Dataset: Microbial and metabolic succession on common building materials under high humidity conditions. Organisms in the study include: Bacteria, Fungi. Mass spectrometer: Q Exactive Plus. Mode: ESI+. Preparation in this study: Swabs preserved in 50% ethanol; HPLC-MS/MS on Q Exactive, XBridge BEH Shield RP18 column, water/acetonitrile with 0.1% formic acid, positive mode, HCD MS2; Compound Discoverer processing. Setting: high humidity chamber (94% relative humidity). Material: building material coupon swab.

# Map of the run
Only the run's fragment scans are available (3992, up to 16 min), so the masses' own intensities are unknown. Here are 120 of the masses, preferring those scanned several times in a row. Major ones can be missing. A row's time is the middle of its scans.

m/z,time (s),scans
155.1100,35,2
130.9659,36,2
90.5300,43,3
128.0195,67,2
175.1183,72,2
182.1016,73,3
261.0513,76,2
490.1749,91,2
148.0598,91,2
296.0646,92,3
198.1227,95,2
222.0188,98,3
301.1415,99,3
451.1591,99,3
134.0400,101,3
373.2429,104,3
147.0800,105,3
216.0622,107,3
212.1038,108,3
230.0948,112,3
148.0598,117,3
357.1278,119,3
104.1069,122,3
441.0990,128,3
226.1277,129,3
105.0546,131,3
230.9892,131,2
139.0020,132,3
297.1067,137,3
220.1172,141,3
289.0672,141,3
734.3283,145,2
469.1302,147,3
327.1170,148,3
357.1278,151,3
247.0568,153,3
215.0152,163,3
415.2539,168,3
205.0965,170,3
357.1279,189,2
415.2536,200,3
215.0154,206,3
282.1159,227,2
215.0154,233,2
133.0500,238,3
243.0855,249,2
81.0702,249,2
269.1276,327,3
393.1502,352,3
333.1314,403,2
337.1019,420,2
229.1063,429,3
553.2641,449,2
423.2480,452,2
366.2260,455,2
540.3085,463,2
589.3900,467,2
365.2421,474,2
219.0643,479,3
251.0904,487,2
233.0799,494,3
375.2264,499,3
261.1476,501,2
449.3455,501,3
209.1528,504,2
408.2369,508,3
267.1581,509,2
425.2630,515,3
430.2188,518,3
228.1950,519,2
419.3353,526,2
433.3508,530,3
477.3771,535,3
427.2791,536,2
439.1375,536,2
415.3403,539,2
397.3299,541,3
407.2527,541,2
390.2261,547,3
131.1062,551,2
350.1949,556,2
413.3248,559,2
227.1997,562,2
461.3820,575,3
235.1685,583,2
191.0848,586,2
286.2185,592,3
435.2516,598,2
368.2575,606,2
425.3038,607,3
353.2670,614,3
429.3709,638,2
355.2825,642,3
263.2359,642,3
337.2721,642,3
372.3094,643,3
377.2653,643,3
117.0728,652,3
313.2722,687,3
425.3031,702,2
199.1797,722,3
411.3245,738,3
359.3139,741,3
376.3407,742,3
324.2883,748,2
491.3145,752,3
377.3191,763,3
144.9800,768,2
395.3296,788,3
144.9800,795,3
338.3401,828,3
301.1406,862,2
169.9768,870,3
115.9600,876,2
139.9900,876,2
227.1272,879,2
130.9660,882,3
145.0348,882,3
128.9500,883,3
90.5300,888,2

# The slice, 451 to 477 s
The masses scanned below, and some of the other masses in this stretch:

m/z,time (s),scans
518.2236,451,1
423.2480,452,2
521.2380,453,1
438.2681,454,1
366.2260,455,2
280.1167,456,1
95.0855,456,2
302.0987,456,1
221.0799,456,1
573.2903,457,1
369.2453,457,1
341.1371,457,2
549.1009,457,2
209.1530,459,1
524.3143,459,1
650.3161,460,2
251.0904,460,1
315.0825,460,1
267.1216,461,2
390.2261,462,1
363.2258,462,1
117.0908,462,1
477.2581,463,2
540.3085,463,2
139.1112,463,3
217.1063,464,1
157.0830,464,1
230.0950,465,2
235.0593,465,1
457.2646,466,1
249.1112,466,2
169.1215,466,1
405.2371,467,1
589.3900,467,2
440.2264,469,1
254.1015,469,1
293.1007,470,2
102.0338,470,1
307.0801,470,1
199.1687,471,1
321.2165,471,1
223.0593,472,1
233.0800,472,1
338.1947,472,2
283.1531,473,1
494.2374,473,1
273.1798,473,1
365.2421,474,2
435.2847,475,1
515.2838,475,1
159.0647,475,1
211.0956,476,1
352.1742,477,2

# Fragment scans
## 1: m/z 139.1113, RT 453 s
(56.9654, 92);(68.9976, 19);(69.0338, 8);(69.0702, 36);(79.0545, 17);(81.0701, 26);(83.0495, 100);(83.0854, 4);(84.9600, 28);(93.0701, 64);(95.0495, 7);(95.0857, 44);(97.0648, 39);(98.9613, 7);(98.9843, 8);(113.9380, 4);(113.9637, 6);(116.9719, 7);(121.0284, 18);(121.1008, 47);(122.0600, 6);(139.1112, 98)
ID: Ion formula C9H15O+; adduct and structure open. Possibly formed in the source.
Assigned peaks:
  69.0338 C4H5O+ (C5H10 lost)
  69.0702 C5H9+ (C4H6O lost)
  79.0545 C6H7+ (C3H8O lost)
  81.0701 C6H9+ (C3H6O lost)
  83.0495 C5H7O+ (C4H8 lost)
  83.0854 C6H11+ (C3H4O lost)
  93.0701 C7H9+ (C2H6O lost)
  95.0495 C6H7O+ (C3H8 lost)
  95.0857 C7H11+ (C2H4O lost)
  97.0648 C6H9O+ (C3H6 lost)
  121.1008 C9H13+ (H2O lost)
  139.1112 C9H15O+ precursor

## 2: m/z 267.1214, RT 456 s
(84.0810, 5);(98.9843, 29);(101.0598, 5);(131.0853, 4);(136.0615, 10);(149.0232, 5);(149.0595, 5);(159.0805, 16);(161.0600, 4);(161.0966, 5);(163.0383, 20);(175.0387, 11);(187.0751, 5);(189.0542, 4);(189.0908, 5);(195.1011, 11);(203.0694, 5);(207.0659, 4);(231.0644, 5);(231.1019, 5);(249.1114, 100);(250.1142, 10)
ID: C14H19O5+; most likely C14H18O5 as [M+H]+. No structure assigned.
Assigned peaks:
  101.0598 C5H9O2+
  131.0853 C10H11+
  149.0232 C8H5O3+
  149.0595 C9H9O2+
  159.0805 C11H11O+
  161.0966 C11H13O+
  163.0383 C9H7O3+
  187.0751 C12H11O2+
  189.0542 C11H9O3+
  189.0908 C12H13O2+ (C2H6O3 lost)
  195.1011 C11H15O3+ (C3H4O2 lost)
  203.0694 C12H11O3+
  207.0659 C11H11O4+ (C3H8O lost)
  231.1019 C14H15O3+ (2 H2O lost)
  249.1114 C14H17O4+ (H2O lost)

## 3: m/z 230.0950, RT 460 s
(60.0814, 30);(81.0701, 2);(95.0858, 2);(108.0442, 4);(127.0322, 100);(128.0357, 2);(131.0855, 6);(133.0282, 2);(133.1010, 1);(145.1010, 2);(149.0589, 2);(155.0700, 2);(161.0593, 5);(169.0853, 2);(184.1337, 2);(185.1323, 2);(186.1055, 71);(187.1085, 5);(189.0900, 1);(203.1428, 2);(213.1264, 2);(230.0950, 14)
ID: Ion formula C9H16N3O2S+; adduct and structure open. Likely class: Carboxylic acids and derivatives.
Assigned peaks:
  60.0814 C3H10N+
  108.0442 C6H6NO+
  127.0322 C5H7N2S+
  186.1055 C8H16N3S+ (CO2 lost)
  230.0950 C9H16N3O2S+ precursor

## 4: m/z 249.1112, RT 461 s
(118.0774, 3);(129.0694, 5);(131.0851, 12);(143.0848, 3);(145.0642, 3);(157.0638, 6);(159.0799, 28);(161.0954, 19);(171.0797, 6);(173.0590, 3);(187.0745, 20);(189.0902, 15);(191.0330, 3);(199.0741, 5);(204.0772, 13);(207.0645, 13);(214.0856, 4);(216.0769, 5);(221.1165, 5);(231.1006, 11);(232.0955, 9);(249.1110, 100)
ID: Ion formula C14H17O4+; adduct and structure open.
Assigned peaks:
  118.0774 C9H10+•
  129.0694 C10H9+
  131.0851 C10H11+
  143.0848 C11H11+
  145.0642 C10H9O+
  157.0638 C11H9O+ (C3H8O3 lost)
  159.0799 C11H11O+ (C3H6O3 lost)
  161.0954 C11H13O+ (C3H4O3 lost)
  171.0797 C12H11O+ (C2H6O3 lost)
  173.0590 C11H9O2+ (C3H8O2 lost)
  187.0745 C12H11O2+ (C2H6O2 lost)
  189.0902 C12H13O2+ (C2H4O2 lost)
  191.0330 C10H7O4+ (C4H10 lost)
  204.0772 C12H12O3+•
  207.0645 C11H11O4+ (C3H6 lost)
  216.0769 C13H12O3+•
  221.1165 C13H17O3+ (CO lost)
  231.1006 C14H15O3+ (H2O lost)
  249.1110 C14H17O4+ precursor

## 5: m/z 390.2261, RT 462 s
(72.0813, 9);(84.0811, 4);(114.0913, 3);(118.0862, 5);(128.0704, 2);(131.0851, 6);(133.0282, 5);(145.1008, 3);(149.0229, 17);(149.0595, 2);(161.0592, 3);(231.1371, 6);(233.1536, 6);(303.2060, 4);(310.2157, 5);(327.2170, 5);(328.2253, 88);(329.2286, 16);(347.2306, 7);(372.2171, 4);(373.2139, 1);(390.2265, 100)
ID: Best ion formula, uncertain: C22H32NO5+. This ion alone may not settle the call.

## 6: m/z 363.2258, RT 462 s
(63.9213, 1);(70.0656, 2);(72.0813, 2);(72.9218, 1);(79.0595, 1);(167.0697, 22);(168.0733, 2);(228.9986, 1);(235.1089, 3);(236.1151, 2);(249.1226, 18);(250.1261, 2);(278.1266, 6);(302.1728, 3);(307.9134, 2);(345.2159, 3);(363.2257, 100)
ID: Best ion formula, uncertain: C20H31N2O4+.
Assigned peaks:
  70.0656 C4H8N+
  72.0813 C4H10N+
  167.0697 C9H11O3+
  249.1226 C13H17N2O3+
  278.1266 C14H18N2O4+•
  345.2159 C20H29N2O3+ (H2O lost)
  363.2257 C20H31N2O4+ precursor

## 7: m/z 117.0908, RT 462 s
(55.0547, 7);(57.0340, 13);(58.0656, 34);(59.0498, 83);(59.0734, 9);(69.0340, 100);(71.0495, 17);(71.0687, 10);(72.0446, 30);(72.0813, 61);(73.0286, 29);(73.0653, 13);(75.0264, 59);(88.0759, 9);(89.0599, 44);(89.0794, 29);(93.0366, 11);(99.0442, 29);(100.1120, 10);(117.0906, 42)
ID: Ion formula C6H13O2+; adduct and structure open.
Assigned peaks:
  55.0547 C4H7+ (C2H6O2 lost)
  57.0340 C3H5O+ (C3H8O lost)
  59.0498 C3H7O+ (C3H6O lost)
  69.0340 C4H5O+
  71.0495 C4H7O+ (C2H6O lost)
  73.0286 C3H5O2+ (C3H8 lost)
  73.0653 C4H9O+ (C2H4O lost)
  89.0599 C4H9O2+ (C2H4 lost)
  117.0906 C6H13O2+ precursor

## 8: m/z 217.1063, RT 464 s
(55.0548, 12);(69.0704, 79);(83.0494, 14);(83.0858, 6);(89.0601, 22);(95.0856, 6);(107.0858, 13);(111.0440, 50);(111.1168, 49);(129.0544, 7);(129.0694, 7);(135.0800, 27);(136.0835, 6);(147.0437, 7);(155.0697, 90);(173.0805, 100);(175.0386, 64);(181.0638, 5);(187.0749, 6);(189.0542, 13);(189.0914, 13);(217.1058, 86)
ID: Ion formula C10H17O5+; adduct and structure open.
Assigned peaks:
  55.0548 C4H7+
  69.0704 C5H9+
  83.0494 C5H7O+
  83.0858 C6H11+
  89.0601 C4H9O2+
  95.0856 C7H11+
  107.0858 C8H11+
  111.0440 C6H7O2+
  111.1168 C8H15+
  129.0544 C6H9O3+ (C4H8O2 lost)
  135.0800 C9H11O+
  147.0437 C9H7O2+
  155.0697 C8H11O3+ (C2H6O2 lost)
  173.0805 C8H13O4+ (C2H4O lost)
  217.1058 C10H17O5+ precursor

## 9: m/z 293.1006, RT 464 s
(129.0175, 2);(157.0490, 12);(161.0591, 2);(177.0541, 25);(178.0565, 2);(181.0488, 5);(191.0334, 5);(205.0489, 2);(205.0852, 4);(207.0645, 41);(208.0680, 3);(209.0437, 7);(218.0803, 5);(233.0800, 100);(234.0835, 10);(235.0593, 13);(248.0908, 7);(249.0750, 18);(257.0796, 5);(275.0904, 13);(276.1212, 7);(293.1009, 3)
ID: C15H17O6+; most likely C15H16O6 as [M+H]+. No structure assigned.
Assigned peaks:
  157.0490 C7H9O4+
  177.0541 C10H9O3+
  181.0488 C9H9O4+
  191.0334 C10H7O4+
  207.0645 C11H11O4+ (C4H6O2 lost)
  209.0437 C10H9O5+ (C5H8O lost)
  233.0800 C13H13O4+ (C2H4O2 lost)
  235.0593 C12H11O5+ (C3H6O lost)
  249.0750 C13H13O5+ (C2H4O lost)
  257.0796 C15H13O4+ (2 H2O lost)
  275.0904 C15H15O5+ (H2O lost)
  293.1009 C15H17O6+ precursor

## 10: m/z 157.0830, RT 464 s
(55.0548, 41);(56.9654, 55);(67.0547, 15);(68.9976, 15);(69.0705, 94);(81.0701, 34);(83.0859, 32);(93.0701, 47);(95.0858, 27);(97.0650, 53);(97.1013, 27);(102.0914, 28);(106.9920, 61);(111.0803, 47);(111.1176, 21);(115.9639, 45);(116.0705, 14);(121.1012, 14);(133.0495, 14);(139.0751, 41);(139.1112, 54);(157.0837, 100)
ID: Best ion formula, uncertain: C6H14NaO3+. A better scan would help confirm this.

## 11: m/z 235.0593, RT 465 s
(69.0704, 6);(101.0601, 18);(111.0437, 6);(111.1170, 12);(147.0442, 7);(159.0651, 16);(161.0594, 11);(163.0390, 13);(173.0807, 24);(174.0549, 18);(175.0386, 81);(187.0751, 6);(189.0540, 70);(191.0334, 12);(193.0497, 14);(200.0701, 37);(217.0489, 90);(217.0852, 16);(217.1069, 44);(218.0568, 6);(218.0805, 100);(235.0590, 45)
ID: Ion formula C12H11O5+; adduct and structure open.
Assigned peaks:
  111.0437 C6H7O2+
  147.0442 C9H7O2+ (C3H4O3 lost)
  161.0594 C10H9O2+ (C2H2O3 lost)
  163.0390 C9H7O3+ (C3H4O2 lost)
  175.0386 C10H7O3+ (C2H4O2 lost)
  189.0540 C11H9O3+ (CH2O2 lost)
  191.0334 C10H7O4+ (C2H4O lost)
  193.0497 C10H9O4+ (C2H2O lost)
  217.0489 C12H9O4+ (H2O lost)
  235.0590 C12H11O5+ precursor

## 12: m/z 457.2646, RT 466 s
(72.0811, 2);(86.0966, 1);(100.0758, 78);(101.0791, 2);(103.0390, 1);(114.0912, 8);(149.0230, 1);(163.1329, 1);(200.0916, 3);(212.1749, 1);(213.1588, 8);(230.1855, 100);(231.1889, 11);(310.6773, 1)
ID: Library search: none. Tentative formulas, best first: C21H37N4O7+, score 0.15; C22H41N4O2S2+, score 0.09. By mass alone: 114.0912 C6H12NO+, 100.0758 C5H10NO+.

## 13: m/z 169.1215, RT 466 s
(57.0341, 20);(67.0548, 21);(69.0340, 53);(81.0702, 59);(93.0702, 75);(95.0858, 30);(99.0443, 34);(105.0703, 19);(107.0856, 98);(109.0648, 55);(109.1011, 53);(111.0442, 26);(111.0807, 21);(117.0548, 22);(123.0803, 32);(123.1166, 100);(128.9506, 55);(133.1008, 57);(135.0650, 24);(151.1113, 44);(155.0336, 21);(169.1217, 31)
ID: Ion formula C10H17O2+; adduct and structure open.
Assigned peaks:
  57.0341 C3H5O+
  67.0548 C5H7+
  69.0340 C4H5O+
  81.0702 C6H9+ (C4H8O2 lost)
  93.0702 C7H9+ (C3H8O2 lost)
  95.0858 C7H11+ (C3H6O2 lost)
  99.0443 C5H7O2+ (C5H10 lost)
  105.0703 C8H9+
  107.0856 C8H11+ (C2H6O2 lost)
  109.0648 C7H9O+ (C3H8O lost)
  109.1011 C8H13+ (C2H4O2 lost)
  111.0442 C6H7O2+ (C4H10 lost)
  111.0807 C7H11O+ (C3H6O lost)
  123.0803 C8H11O+ (C2H6O lost)
  123.1166 C9H15+ (CH2O2 lost)
  133.1008 C10H13+ (2 H2O lost)
  151.1113 C10H15O+ (H2O lost)
  169.1217 C10H17O2+ precursor

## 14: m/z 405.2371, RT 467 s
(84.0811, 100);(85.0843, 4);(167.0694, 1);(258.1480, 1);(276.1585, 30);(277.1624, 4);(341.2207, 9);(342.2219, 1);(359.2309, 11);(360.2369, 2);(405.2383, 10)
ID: Best ion formula, uncertain: C22H33N2O5+. Likely class: Carboxylic acids and derivatives.
Assigned peaks:
  84.0811 C5H10N+
  276.1585 C16H22NO3+
  341.2207 C21H29N2O2+ (CH2O2 + H2O lost)
  405.2383 C22H33N2O5+ precursor

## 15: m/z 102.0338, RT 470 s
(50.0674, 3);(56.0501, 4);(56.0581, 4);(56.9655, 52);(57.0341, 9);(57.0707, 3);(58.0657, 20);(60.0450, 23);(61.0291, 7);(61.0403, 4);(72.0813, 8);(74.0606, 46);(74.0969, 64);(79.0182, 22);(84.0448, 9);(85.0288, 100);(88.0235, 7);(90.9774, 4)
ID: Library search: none. No formula scored well.

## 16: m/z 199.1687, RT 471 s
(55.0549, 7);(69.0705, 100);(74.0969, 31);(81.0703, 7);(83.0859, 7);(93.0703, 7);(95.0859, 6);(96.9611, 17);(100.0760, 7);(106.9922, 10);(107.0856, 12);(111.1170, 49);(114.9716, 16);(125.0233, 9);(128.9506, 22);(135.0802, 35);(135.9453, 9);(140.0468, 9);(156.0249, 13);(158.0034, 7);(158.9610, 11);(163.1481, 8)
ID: Ion formula C12H23O2+; adduct and structure open. A better scan would help confirm this.
Assigned peaks:
  55.0549 C4H7+
  69.0705 C5H9+
  81.0703 C6H9+
  83.0859 C6H11+
  93.0703 C7H9+
  95.0859 C7H11+
  107.0856 C8H11+
  111.1170 C8H15+ (C4H8O2 lost)
  163.1481 C12H19+ (2 H2O lost)
Possible structures for C12H22O2 [M+H]+ (probability):
  5-Dodecanolide, CCCCCCCC1CCCC(=O)O1, p=0.06
  3-Heptyldihydro-5-methyl-2(3H)-furanone, CCCCCCCC1CC(C)OC1=O, p=0.03
  something else, p=0.91

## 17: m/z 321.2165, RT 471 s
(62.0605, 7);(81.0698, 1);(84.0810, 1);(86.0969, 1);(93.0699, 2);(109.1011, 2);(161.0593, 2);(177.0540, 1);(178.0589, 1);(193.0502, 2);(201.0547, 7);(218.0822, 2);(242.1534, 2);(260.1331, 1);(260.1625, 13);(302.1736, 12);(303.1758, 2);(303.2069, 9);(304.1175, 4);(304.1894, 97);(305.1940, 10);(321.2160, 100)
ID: Best ion formula, uncertain: C18H29N2O3+.
Assigned peaks:
  62.0605 C2H8NO+
  303.2069 C18H27N2O2+ (H2O lost)
  304.1894 C18H26NO3+ (NH3 lost)
  321.2160 C18H29N2O3+ precursor

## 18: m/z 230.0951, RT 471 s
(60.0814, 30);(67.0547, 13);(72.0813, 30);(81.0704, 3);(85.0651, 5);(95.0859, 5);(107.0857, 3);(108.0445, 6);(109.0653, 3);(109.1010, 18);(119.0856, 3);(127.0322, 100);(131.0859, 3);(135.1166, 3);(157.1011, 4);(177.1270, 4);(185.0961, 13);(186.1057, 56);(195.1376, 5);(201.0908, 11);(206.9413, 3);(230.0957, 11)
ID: Ion formula C9H16N3O2S+; adduct and structure open. Likely class: Carboxylic acids and derivatives.
Assigned peaks:
  60.0814 C3H10N+
  67.0547 C5H7+
  72.0813 C4H10N+
  85.0651 C5H9O+
  95.0859 C7H11+
  108.0445 C6H6NO+
  109.1010 C8H13+
  127.0322 C5H7N2S+
  186.1057 C8H16N3S+ (CO2 lost)
  230.0957 C9H16N3O2S+ precursor

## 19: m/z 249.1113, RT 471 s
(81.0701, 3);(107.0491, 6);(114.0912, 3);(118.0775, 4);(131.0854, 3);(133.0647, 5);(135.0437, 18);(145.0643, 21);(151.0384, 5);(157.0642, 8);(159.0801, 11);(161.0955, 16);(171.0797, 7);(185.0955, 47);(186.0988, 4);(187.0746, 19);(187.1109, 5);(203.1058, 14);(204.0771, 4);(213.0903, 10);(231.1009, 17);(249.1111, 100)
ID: C14H17O4+; most likely C14H16O4 as [M+H]+. No structure assigned.
Assigned peaks:
  81.0701 C6H9+
  107.0491 C7H7O+
  131.0854 C10H11+
  133.0647 C9H9O+
  135.0437 C8H7O2+
  145.0643 C10H9O+
  151.0384 C8H7O3+ (C6H10O lost)
  157.0642 C11H9O+ (C3H8O3 lost)
  159.0801 C11H11O+ (C3H6O3 lost)
  161.0955 C11H13O+ (C3H4O3 lost)
  171.0797 C12H11O+ (C2H6O3 lost)
  185.0955 C13H13O+ (CH2O2 + H2O lost)
  187.0746 C12H11O2+ (C2H6O2 lost)
  187.1109 C13H15O+ (CH2O3 lost)
  203.1058 C13H15O2+ (CH2O2 lost)
  213.0903 C14H13O2+ (2 H2O lost)
  231.1009 C14H15O3+ (H2O lost)
  249.1111 C14H17O4+ precursor

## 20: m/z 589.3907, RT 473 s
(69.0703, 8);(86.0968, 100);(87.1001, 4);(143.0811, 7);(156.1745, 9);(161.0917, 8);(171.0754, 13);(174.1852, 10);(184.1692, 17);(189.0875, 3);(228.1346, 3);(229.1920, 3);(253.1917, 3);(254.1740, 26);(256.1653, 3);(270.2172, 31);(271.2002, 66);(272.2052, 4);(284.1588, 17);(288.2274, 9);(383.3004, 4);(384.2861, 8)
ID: C27H53N6O8+; most likely C27H52N6O8 as [M+H]+. No structure assigned.
Assigned peaks:
  69.0703 C5H9+
  86.0968 C5H12N+
  143.0811 C6H11N2O2+
  156.1745 C10H22N+
  161.0917 C6H13N2O3+
  171.0754 C7H11N2O3+
  174.1852 C10H24NO+
  184.1692 C11H22NO+
  254.1740 C14H24NO3+
  270.2172 C14H28N3O2+
  288.2274 C14H30N3O3+
  384.2861 C20H38N3O4+

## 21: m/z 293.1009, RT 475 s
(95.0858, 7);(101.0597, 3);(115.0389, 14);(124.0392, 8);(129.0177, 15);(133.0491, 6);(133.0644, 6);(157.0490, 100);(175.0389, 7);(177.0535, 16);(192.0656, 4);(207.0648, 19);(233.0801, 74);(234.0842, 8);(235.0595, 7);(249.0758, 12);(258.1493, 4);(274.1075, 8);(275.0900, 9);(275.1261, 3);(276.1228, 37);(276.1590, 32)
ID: C15H17O6+; most likely C15H16O6 as [M+H]+. No structure assigned.
Assigned peaks:
  95.0858 C7H11+
  115.0389 C5H7O3+
  129.0177 C5H5O4+
  133.0491 C5H9O4+
  133.0644 C9H9O+
  157.0490 C7H9O4+
  175.0389 C10H7O3+
  207.0648 C11H11O4+ (C4H6O2 lost)
  233.0801 C13H13O4+ (C2H4O2 lost)
  235.0595 C12H11O5+ (C3H6O lost)
  249.0758 C13H13O5+ (C2H4O lost)
  275.0900 C15H15O5+ (H2O lost)

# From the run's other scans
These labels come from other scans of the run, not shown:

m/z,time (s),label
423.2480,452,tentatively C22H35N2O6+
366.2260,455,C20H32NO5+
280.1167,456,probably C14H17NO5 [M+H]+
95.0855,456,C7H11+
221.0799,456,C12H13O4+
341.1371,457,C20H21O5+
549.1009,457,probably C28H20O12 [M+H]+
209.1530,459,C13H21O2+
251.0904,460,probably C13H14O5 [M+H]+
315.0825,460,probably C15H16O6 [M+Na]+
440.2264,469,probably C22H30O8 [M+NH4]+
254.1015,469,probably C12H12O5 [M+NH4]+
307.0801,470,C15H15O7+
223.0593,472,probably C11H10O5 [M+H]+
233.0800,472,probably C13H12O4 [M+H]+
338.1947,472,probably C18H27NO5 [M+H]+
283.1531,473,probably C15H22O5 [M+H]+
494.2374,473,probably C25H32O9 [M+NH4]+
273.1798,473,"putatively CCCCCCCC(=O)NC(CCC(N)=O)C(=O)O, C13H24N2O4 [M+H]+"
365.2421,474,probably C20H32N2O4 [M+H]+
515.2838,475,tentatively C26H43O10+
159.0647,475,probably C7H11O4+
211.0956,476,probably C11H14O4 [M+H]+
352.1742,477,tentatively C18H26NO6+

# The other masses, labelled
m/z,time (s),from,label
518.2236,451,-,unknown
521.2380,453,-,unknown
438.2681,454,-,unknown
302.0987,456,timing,probably [M+Na]+ of the molecule that gives 280.1167 (C14H17NO5)
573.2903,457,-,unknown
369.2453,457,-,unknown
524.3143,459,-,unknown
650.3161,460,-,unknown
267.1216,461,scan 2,probably C14H18O5 [M+H]+
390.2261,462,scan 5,tentatively C22H32NO5+
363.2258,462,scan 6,tentatively C20H31N2O4+
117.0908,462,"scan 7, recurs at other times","C6H13O2+ (perhaps background, or a peak's tail)"
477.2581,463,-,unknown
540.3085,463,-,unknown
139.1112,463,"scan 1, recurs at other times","C9H15O+ (perhaps background, or a peak's tail)"
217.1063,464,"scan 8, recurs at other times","C10H17O5+ (perhaps background, or a peak's tail)"
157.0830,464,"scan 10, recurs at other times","tentatively C6H14NaO3+ (perhaps background, or a peak's tail)"
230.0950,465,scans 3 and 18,C9H16N3O2S+
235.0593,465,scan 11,C12H11O5+
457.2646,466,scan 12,unknown
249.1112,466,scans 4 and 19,probably C14H16O4 [M+H]+
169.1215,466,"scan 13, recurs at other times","C10H17O2+ (perhaps background, or a peak's tail)"
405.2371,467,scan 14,tentatively C22H33N2O5+
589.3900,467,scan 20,probably C27H52N6O8 [M+H]+
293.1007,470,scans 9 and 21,probably C15H16O6 [M+H]+
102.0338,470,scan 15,unknown
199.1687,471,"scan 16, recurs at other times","probably C12H23O2+ (perhaps background, or a peak's tail)"
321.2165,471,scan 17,tentatively C18H29N2O3+
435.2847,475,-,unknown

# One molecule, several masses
- At 456 s, 2 masses probably come from one molecule, C14H17NO5: 280.1167 [M+H]+ and 302.0987 [M+Na]+.